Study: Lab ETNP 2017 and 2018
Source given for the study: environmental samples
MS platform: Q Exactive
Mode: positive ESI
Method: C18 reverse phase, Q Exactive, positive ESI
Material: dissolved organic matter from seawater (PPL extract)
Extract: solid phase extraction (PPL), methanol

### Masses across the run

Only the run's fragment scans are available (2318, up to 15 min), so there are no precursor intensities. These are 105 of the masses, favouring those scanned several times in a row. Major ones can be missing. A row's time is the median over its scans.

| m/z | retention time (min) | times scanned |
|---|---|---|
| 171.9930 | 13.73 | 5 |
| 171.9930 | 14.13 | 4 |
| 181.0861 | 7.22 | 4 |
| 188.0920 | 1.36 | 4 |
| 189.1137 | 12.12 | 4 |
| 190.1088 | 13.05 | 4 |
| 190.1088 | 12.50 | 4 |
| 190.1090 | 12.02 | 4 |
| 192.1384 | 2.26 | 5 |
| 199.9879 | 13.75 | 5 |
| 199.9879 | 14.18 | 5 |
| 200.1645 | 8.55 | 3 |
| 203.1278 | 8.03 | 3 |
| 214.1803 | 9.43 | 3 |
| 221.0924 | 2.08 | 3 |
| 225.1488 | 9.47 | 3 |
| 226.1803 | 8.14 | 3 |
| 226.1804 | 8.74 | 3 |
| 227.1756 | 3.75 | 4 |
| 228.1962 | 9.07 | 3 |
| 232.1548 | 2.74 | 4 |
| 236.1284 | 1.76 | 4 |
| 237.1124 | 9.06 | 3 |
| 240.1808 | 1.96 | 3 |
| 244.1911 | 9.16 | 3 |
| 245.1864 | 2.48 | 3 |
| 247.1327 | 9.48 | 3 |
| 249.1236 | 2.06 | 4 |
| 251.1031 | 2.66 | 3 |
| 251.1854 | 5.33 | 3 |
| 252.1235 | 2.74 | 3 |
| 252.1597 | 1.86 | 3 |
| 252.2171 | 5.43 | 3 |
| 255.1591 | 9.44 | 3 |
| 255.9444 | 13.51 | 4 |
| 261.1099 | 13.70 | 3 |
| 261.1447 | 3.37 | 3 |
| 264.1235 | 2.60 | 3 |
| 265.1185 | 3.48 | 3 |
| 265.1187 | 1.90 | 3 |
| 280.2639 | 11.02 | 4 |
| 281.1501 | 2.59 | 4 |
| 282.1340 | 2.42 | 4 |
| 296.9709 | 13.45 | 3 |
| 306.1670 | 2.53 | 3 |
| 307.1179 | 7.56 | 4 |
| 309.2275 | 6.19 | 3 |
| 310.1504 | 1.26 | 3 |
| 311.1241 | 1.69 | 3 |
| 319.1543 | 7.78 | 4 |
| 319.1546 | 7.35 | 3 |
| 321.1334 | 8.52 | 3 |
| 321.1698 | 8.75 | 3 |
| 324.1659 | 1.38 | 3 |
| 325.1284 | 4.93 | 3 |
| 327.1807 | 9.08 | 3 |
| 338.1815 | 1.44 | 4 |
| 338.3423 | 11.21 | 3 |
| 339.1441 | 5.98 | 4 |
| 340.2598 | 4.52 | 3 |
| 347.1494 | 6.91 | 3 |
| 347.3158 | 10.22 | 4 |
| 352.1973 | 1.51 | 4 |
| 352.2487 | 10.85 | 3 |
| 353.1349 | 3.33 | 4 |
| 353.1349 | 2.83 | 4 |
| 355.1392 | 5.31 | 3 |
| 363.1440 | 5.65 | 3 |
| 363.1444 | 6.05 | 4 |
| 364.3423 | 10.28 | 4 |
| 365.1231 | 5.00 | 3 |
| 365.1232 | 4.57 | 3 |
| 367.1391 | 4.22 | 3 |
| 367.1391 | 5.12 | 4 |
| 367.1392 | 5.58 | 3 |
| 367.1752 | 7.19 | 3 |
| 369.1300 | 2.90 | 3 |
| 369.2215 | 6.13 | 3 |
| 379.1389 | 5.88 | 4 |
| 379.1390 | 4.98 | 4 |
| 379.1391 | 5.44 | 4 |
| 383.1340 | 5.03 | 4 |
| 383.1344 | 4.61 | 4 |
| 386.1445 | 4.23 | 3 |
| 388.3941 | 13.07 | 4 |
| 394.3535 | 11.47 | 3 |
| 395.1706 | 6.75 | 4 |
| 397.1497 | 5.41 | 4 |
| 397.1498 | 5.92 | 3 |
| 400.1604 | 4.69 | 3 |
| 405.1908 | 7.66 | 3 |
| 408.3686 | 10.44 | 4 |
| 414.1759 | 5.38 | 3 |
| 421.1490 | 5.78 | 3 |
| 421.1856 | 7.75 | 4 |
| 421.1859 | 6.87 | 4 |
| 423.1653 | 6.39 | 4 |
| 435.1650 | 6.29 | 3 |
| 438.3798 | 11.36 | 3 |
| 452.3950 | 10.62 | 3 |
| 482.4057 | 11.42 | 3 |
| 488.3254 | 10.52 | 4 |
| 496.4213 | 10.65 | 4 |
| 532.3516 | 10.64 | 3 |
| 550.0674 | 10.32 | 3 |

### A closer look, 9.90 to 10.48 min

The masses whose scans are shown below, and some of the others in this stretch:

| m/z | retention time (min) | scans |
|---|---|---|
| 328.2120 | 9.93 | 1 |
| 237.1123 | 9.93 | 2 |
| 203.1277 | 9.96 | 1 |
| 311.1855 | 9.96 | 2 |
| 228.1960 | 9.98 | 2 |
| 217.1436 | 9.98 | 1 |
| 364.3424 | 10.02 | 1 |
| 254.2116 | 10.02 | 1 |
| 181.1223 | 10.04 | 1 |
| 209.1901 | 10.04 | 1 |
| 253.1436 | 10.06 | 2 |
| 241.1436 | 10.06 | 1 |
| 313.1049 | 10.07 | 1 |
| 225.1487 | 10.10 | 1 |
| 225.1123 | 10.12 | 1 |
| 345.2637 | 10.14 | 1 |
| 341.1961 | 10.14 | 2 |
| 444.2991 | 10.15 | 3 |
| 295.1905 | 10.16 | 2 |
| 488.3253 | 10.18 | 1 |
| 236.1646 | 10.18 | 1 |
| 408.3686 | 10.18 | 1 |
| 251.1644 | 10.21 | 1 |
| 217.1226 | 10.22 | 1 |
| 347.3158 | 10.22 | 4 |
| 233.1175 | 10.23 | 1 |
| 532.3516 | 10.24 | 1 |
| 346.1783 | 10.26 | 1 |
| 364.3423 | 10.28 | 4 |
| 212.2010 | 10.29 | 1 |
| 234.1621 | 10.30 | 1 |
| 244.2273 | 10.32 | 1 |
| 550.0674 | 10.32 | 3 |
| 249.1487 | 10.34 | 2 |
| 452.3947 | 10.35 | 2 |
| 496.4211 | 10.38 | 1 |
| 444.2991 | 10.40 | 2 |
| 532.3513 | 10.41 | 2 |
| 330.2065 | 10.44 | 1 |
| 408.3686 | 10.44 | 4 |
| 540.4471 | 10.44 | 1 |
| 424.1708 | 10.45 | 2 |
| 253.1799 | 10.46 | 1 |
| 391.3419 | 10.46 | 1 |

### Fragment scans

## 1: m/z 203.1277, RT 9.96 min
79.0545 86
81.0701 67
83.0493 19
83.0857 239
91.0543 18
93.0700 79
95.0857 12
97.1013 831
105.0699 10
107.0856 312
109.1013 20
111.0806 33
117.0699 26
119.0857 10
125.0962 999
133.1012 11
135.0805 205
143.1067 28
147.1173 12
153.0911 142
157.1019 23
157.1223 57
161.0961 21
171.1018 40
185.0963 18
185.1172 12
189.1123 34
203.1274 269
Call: The ion is C10H19O4+. Possibly formed in the source.
Assigned peaks:
  79.0545 C6H7+
  81.0701 C6H9+
  83.0857 C6H11+
  93.0700 C7H9+
  97.1013 C7H13+
  107.0856 C8H11+
  125.0962 C8H13O+
  135.0805 C9H11O+
  153.0911 C9H13O2+
  157.1223 C9H17O2+
  203.1274 precursor

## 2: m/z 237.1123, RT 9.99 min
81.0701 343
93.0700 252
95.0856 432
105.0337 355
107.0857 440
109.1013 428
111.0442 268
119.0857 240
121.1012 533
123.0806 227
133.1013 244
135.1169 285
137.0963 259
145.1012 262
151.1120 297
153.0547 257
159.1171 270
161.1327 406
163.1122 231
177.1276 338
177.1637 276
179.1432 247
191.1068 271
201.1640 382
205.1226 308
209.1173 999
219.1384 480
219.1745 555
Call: The ion is C13H17O4+.
Assigned peaks:
  81.0701 C6H9+
  93.0700 C7H9+
  95.0856 C7H11+
  105.0337 C7H5O+
  107.0857 C8H11+
  109.1013 C8H13+
  111.0442 C6H7O2+
  119.0857 C9H11+
  121.1012 C9H13+
  123.0806 C8H11O+
  133.1013 C10H13+
  135.1169 C10H15+
  137.0963 C9H13O+
  145.1012 C11H13+
  151.1120 C10H15O+
  153.0547 C8H9O3+
  159.1171 C12H15+
  163.1122 C11H15O+
  191.1068 C12H15O2+
  209.1173 C12H17O3+

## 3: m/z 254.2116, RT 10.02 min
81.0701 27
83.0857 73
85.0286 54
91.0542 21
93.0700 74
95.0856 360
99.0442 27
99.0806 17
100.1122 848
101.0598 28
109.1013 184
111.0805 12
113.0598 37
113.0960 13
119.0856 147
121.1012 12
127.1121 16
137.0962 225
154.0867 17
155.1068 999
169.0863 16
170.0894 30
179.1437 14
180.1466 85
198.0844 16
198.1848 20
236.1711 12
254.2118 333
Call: The ion is C15H28NO2+.
Assigned peaks:
  83.0857 C6H11+
  85.0286 C4H5O2+
  93.0700 C7H9+
  95.0856 C7H11+
  100.1122 C6H14N+
  109.1013 C8H13+
  119.0856 C9H11+
  137.0962 C9H13O+
  155.1068 C9H15O2+
  254.2118 precursor

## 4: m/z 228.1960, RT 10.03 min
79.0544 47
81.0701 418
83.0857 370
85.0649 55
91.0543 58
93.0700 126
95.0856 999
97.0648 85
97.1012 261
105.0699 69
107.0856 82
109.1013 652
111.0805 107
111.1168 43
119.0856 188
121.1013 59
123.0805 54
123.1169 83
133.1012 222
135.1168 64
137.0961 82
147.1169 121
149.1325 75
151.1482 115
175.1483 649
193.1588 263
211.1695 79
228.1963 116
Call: The ion is C13H26NO2+.
Assigned peaks:
  79.0544 C6H7+
  81.0701 C6H9+
  83.0857 C6H11+
  85.0649 C5H9O+
  91.0543 C7H7+
  93.0700 C7H9+
  95.0856 C7H11+
  97.0648 C6H9O+
  97.1012 C7H13+
  105.0699 C8H9+
  107.0856 C8H11+
  109.1013 C8H13+
  111.0805 C7H11O+
  111.1168 C8H15+
  119.0856 C9H11+
  121.1013 C9H13+
  123.0805 C8H11O+
  123.1169 C9H15+
  133.1012 C10H13+
  135.1168 C10H15+
  147.1169 C11H15+
  149.1325 C11H17+
  151.1482 C11H19+
  175.1483 C13H19+
  193.1588 C13H21O+
  211.1695 C13H23O2+
  228.1963 precursor

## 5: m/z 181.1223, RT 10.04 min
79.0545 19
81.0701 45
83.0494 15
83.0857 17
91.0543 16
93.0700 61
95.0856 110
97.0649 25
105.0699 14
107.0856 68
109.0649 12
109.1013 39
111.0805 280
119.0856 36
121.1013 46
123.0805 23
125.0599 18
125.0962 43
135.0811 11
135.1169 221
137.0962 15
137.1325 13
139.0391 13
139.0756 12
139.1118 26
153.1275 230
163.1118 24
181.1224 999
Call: The ion is C11H17O2+.
Assigned peaks:
  79.0545 C6H7+
  81.0701 C6H9+
  83.0494 C5H7O+
  83.0857 C6H11+
  91.0543 C7H7+
  93.0700 C7H9+
  95.0856 C7H11+
  97.0649 C6H9O+
  105.0699 C8H9+
  107.0856 C8H11+
  109.0649 C7H9O+
  109.1013 C8H13+
  111.0805 C7H11O+
  119.0856 C9H11+
  121.1013 C9H13+
  123.0805 C8H11O+
  125.0599 C7H9O2+
  125.0962 C8H13O+
  135.0811 C9H11O+
  135.1169 C10H15+
  137.0962 C9H13O+
  137.1325 C10H17+
  139.0756 C8H11O2+
  139.1118 C9H15O+
  153.1275 C10H17O+
  163.1118 C11H15O+
  181.1224 precursor

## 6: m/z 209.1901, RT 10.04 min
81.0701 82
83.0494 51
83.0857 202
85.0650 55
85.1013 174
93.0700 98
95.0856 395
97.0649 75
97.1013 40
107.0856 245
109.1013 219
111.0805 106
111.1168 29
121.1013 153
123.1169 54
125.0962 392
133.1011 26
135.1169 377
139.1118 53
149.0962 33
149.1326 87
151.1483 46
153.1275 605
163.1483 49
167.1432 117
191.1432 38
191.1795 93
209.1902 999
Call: The ion is C14H25O+.
Assigned peaks:
  81.0701 C6H9+
  83.0494 C5H7O+
  83.0857 C6H11+
  85.0650 C5H9O+
  85.1013 C6H13+
  93.0700 C7H9+
  95.0856 C7H11+
  97.0649 C6H9O+
  97.1013 C7H13+
  107.0856 C8H11+
  109.1013 C8H13+
  111.0805 C7H11O+
  111.1168 C8H15+
  121.1013 C9H13+
  123.1169 C9H15+
  125.0962 C8H13O+
  135.1169 C10H15+
  139.1118 C9H15O+
  149.1326 C11H17+
  151.1483 C11H19+
  153.1275 C10H17O+
  163.1483 C12H19+
  167.1432 C11H19O+
  191.1795 C14H23+
  209.1902 precursor

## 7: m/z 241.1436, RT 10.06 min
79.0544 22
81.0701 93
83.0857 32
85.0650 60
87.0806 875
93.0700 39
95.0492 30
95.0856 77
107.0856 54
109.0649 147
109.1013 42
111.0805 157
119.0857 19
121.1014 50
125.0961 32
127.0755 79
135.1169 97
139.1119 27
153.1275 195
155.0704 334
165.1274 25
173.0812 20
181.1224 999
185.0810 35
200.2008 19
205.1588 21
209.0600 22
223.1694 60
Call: Best ion formula, uncertain: C13H21O4+.
Assigned peaks:
  81.0701 C6H9+
  85.0650 C5H9O+
  87.0806 C5H11O+
  95.0856 C7H11+
  107.0856 C8H11+
  109.0649 C7H9O+
  109.1013 C8H13+
  111.0805 C7H11O+
  121.1014 C9H13+
  127.0755 C7H11O2+
  135.1169 C10H15+
  153.1275 C10H17O+
  155.0704 C8H11O3+
  181.1224 C11H17O2+

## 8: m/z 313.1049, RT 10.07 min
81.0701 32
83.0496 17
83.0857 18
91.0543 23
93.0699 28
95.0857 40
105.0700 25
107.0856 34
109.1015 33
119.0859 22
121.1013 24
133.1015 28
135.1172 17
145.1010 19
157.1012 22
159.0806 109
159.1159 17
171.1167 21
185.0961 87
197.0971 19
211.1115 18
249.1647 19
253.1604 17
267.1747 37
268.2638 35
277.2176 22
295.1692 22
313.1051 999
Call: By mass alone: 171.1167 C13H15+, 157.1012 C12H13+, 145.1010 C11H13+, 135.1172 C10H15+, 133.1015 C10H13+, 121.1013 C9H13+, 119.0859 C9H11+, 109.1015 C8H13+, 107.0856 C8H11+, 105.0700 C8H9+, 95.0857 C7H11+, 93.0699 C7H9+, 91.0543 C7H7+, 83.0857 C6H11+, 83.0496 C5H7O+, 81.0701 C6H9+. Commonly read as 91.0543 (benzyl or tropylium), though other structures fit. Candidate ion formulas, none certain: C16H18NaO5+, score 0.11.

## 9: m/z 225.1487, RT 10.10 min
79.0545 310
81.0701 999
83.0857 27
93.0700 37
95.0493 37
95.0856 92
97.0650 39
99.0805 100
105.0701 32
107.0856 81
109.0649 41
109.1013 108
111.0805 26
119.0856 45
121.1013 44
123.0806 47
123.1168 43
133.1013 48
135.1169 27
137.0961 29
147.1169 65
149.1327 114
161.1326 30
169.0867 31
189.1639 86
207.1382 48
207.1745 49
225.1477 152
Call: The ion is C13H21O3+.
Assigned peaks:
  79.0545 C6H7+
  81.0701 C6H9+
  95.0856 C7H11+
  99.0805 C6H11O+
  107.0856 C8H11+
  109.0649 C7H9O+
  109.1013 C8H13+
  119.0856 C9H11+
  121.1013 C9H13+
  123.0806 C8H11O+
  123.1168 C9H15+
  133.1013 C10H13+
  147.1169 C11H15+
  149.1327 C11H17+
  207.1382 C13H19O2+
  225.1477 precursor

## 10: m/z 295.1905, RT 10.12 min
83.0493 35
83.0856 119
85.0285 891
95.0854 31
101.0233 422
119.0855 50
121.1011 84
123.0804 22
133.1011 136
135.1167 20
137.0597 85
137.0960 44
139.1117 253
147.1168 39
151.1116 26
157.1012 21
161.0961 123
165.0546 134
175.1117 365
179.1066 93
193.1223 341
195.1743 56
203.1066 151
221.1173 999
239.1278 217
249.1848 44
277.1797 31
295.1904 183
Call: C17H27O4+; most likely C17H26O4 as [M+H]+. No structure assigned.
Assigned peaks:
  83.0856 C6H11+
  85.0285 C4H5O2+
  101.0233 C4H5O3+
  119.0855 C9H11+
  121.1011 C9H13+
  133.1011 C10H13+
  137.0597 C8H9O2+
  137.0960 C9H13O+
  139.1117 C9H15O+
  161.0961 C11H13O+
  165.0546 C9H9O3+
  175.1117 C12H15O+
  179.1066 C11H15O2+
  193.1223 C12H17O2+
  195.1743 C13H23O+
  221.1173 C13H17O3+
  239.1278 C13H19O4+
  249.1848 C16H25O2+
  295.1904 precursor

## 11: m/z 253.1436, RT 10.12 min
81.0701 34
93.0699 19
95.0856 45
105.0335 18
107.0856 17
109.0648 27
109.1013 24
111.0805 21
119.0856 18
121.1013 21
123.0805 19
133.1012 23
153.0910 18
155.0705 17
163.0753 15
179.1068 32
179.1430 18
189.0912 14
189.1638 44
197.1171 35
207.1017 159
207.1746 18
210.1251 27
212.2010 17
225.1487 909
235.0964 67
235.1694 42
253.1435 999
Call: The ion is C14H21O4+.
Assigned peaks:
  95.0856 C7H11+
  207.1017 C12H15O3+
  225.1487 C13H21O3+
  253.1435 precursor

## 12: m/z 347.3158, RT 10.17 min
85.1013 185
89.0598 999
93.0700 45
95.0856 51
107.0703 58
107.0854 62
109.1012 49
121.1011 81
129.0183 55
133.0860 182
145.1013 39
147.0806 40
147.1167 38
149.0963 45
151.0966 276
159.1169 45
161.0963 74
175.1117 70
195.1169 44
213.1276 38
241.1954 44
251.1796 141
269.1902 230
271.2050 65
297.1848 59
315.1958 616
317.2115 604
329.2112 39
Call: C20H43O4+; most likely C20H42O4 as [M+H]+. No structure assigned.
Assigned peaks:
  85.1013 C6H13+
  93.0700 C7H9+
  95.0856 C7H11+
  107.0703 C4H11O3+
  107.0854 C8H11+
  109.1012 C8H13+
  121.1011 C9H13+
  151.0966 C6H15O4+
Candidates for C20H42O4 [M+H]+, with the chance of each:
  2-[2-(2-tetradecoxyethoxy)ethoxy]ethanol, CCCCCCCCCCCCCCOCCOCCOCCO 0.38
  2-[2-(2-tetradecan-7-yloxyethoxy)ethoxy]ethanol, CCCCCCCC(CCCCCC)OCCOCCOCCO 0.03
  none of these 0.59

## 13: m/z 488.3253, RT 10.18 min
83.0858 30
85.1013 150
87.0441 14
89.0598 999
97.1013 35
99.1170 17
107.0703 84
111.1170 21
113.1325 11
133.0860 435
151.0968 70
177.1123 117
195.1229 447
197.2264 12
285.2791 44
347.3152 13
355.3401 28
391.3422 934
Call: [M+NH4]+ of C22H46O8S; a weak lead is CCCCCCCCCCCCCCOCCOCCOCCOCCOS(=O)(=O)O or something close to it.
Assigned peaks:
  85.1013 C6H13+
  89.0598 C4H9O2+
  107.0703 C4H11O3+
  133.0860 C6H13O3+
  151.0968 C6H15O4+
  177.1123 C8H17O4+
  195.1229 C8H19O5+
  285.2791 C18H37O2+
  391.3422 C22H47O5+
Candidates for C22H46O8S [M+NH4]+, with the chance of each:
  CCCCCCCCCCCCCCOCCOCCOCCOCCOS(=O)(=O)O 0.43
  none of these 0.57

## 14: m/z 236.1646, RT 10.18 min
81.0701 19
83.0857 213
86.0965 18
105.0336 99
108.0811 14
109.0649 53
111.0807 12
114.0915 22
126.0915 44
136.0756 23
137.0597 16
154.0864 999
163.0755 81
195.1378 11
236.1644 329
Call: The ion is C14H22NO2+.
Assigned peaks:
  83.0857 C6H11+
  105.0336 C7H5O+
  109.0649 C7H9O+
  126.0915 C7H12NO+
  154.0864 C8H12NO2+
  163.0755 C10H11O2+
  236.1644 precursor

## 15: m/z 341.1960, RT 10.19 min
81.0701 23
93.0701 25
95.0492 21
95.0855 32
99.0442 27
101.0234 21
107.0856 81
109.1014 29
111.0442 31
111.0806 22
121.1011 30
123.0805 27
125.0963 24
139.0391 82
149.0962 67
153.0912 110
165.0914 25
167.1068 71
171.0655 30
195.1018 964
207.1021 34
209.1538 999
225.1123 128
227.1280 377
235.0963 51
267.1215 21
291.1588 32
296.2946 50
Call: C18H29O6+; most likely C18H28O6 as [M+H]+. No structure assigned.
Assigned peaks:
  107.0856 C8H11+
  139.0391 C7H7O3+
  149.0962 C10H13O+
  153.0912 C9H13O2+
  167.1068 C10H15O2+
  195.1018 C11H15O3+
  209.1538 C13H21O2+
  225.1123 C12H17O4+
  227.1280 C12H19O4+

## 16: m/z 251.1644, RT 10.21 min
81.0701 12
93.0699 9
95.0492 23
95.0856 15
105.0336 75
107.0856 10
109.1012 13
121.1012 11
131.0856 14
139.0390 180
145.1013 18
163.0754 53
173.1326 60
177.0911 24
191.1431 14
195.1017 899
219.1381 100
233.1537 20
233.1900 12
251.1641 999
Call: The ion is C15H23O3+.
Assigned peaks:
  105.0336 C7H5O+
  139.0390 C7H7O3+
  163.0754 C10H11O2+
  173.1326 C13H17+
  195.1017 C11H15O3+
  219.1381 C14H19O2+
  251.1641 precursor

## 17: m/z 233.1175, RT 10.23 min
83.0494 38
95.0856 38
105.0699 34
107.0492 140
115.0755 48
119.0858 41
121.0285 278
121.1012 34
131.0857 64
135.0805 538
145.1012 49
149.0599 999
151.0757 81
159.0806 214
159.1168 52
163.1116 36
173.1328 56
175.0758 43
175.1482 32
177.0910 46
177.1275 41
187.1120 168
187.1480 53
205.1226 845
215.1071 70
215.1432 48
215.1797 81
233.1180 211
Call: The ion is C14H17O3+.
Assigned peaks:
  107.0492 C7H7O+
  115.0755 C6H11O2+
  119.0858 C9H11+
  121.0285 C7H5O2+
  131.0857 C10H11+
  135.0805 C9H11O+
  145.1012 C11H13+
  149.0599 C9H9O2+
  151.0757 C9H11O2+
  159.0806 C11H11O+
  159.1168 C12H15+
  175.0758 C11H11O2+
  177.0910 C11H13O2+
  177.1275 C12H17O+
  187.1120 C13H15O+
  205.1226 C13H17O2+
  215.1071 C14H15O2+
  233.1180 precursor

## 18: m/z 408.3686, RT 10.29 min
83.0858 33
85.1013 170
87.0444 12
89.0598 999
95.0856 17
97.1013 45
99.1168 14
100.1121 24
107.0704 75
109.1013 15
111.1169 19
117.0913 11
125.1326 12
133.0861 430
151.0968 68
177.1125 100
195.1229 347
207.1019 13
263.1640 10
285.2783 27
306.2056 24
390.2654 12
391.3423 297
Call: [M+NH4]+ of C22H46O5; a weak lead is 2-[2-[2-(2-tetradecoxyethoxy)ethoxy]ethoxy]ethanol, CCCCCCCCCCCCCCOCCOCCOCCOCCO or something close to it.
Assigned peaks:
  85.1013 C6H13+
  97.1013 C7H13+
  107.0704 C4H11O3+
  151.0968 C6H15O4+
  195.1229 C8H19O5+
  391.3423 C22H47O5+

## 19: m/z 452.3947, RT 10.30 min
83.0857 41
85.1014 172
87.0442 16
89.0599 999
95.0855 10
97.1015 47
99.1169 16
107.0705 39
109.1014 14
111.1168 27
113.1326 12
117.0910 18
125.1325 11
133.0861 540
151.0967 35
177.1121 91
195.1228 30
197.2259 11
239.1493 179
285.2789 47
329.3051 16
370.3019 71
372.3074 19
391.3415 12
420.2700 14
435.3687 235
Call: [M+NH4]+ of C24H50O6; a weak lead is CCCCCCCCCCCCCCOCCOCCOCCOCCOCCO or something close to it.
Assigned peaks:
  83.0857 C6H11+
  85.1014 C6H13+
  97.1015 C7H13+
  239.1493 C10H23O6+
  435.3687 C24H51O6+

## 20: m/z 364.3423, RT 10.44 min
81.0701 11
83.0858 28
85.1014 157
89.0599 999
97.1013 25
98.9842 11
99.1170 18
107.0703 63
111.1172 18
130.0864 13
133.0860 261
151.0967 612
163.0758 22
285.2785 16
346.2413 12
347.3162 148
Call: This mass peaks at the same time as that of scan 12, and the two masses fit one molecule, C20H42O4, as [M+H]+ there and [M+NH4]+ here. [M+NH4]+ of C20H42O4; a weak lead is 2-[2-(2-tetradecoxyethoxy)ethoxy]ethanol, CCCCCCCCCCCCCCOCCOCCOCCO or something close to it. Class: Organooxygen compounds.
Assigned peaks:
  85.1014 C6H13+
  107.0703 C4H11O3+
  151.0967 C6H15O4+
  347.3162 C20H43O4+

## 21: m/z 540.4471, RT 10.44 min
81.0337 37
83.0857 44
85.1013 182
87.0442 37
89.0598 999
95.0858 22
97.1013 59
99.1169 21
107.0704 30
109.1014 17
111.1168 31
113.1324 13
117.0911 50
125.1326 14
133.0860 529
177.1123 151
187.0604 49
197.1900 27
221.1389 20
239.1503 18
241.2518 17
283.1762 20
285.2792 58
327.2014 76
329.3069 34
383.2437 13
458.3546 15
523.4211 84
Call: [M+NH4]+ of C28H58O8; a weak lead is CCCCCCCCCCCCCCOCCOCCOCCOCCOCCOCCOCCO or something close to it.
Assigned peaks:
  83.0857 C6H11+
  85.1013 C6H13+
  97.1013 C7H13+
  117.0911 C6H13O2+
  187.0604 C8H11O5+
  285.2792 C18H37O2+
  327.2014 C14H31O8+
  523.4211 C28H59O8+

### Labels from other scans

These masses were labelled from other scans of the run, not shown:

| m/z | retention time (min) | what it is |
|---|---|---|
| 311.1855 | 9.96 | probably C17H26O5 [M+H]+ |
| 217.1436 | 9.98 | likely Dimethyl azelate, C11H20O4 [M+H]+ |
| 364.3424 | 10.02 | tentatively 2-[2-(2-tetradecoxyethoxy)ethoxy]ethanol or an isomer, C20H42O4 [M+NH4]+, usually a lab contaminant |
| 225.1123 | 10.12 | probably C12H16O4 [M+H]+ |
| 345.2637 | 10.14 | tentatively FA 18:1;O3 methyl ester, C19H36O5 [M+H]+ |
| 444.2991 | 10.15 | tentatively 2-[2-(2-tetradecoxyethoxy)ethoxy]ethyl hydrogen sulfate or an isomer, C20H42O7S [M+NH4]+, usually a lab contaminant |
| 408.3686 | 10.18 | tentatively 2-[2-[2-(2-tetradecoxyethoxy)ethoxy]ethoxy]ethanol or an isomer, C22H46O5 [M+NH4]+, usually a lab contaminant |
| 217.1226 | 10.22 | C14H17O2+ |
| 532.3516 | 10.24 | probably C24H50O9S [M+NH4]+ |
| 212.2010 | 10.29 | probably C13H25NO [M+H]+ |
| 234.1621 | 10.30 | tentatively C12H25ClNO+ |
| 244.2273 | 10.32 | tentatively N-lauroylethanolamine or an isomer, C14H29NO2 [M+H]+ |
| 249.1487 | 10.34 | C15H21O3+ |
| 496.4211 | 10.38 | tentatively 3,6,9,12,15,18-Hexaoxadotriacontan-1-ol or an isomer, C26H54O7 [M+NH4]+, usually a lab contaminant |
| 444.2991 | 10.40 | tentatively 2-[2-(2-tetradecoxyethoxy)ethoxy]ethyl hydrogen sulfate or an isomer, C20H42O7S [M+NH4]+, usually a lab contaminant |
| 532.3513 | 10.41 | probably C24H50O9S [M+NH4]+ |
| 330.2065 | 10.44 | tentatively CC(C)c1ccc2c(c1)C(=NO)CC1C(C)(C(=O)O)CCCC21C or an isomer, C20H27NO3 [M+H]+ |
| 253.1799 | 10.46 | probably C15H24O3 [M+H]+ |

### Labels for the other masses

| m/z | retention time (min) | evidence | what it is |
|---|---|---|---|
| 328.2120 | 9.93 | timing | probably [M+NH4]+ of the molecule that gives 311.1855 (C17H26O5) |
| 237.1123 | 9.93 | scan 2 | C13H17O4+ |
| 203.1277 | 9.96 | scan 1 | C10H19O4+ |
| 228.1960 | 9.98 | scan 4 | C13H26NO2+ |
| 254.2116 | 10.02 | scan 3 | C15H28NO2+ |
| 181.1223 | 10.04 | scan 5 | C11H17O2+ |
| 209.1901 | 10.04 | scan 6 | C14H25O+ |
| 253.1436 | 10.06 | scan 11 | C14H21O4+ |
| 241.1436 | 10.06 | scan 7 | tentatively C13H21O4+ |
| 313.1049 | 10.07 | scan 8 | no label |
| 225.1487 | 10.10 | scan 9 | C13H21O3+ |
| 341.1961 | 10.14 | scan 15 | probably C18H28O6 [M+H]+ |
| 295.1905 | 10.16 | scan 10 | probably C17H26O4 [M+H]+ |
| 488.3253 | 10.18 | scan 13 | tentatively CCCCCCCCCCCCCCOCCOCCOCCOCCOS(=O)(=O)O or an isomer, C22H46O8S [M+NH4]+, usually a lab contaminant |
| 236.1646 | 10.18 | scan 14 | C14H22NO2+ |
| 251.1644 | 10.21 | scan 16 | C15H23O3+ |
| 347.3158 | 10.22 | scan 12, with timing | probably [M+H]+ of the molecule that gives 364.3423 (tentatively 2-[2-(2-tetradecoxyethoxy)ethoxy]ethanol or an isomer), usually a lab contaminant |
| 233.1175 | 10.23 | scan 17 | C14H17O3+ |
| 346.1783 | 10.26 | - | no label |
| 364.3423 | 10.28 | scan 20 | tentatively 2-[2-(2-tetradecoxyethoxy)ethoxy]ethanol or an isomer, C20H42O4 [M+NH4]+, usually a lab contaminant |
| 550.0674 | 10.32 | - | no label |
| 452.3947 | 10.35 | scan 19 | tentatively CCCCCCCCCCCCCCOCCOCCOCCOCCOCCO or an isomer, C24H50O6 [M+NH4]+, usually a lab contaminant |
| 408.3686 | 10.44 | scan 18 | tentatively 2-[2-[2-(2-tetradecoxyethoxy)ethoxy]ethoxy]ethanol or an isomer, C22H46O5 [M+NH4]+, usually a lab contaminant |
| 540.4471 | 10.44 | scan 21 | tentatively CCCCCCCCCCCCCCOCCOCCOCCOCCOCCOCCOCCO or an isomer, C28H58O8 [M+NH4]+, usually a lab contaminant |
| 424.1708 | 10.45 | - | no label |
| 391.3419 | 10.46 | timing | probably [M+H]+ of the molecule that gives 408.3686 (C22H46O5), usually a lab contaminant |

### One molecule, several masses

- At 9.96 min, 2 masses probably come from one molecule, C17H26O5: 311.1855 [M+H]+ and 328.2120 [M+NH4]+.
- At 10.28 min, 2 masses probably come from one molecule, tentatively 2-[2-(2-tetradecoxyethoxy)ethoxy]ethanol or an isomer (C20H42O4), usually a lab contaminant: 364.3423 [M+NH4]+ and 347.3158 [M+H]+.
- At 10.44 min, 2 masses probably come from one molecule, tentatively 2-[2-[2-(2-tetradecoxyethoxy)ethoxy]ethoxy]ethanol or an isomer (C22H46O5), usually a lab contaminant: 408.3686 [M+NH4]+ and 391.3419 [M+H]+.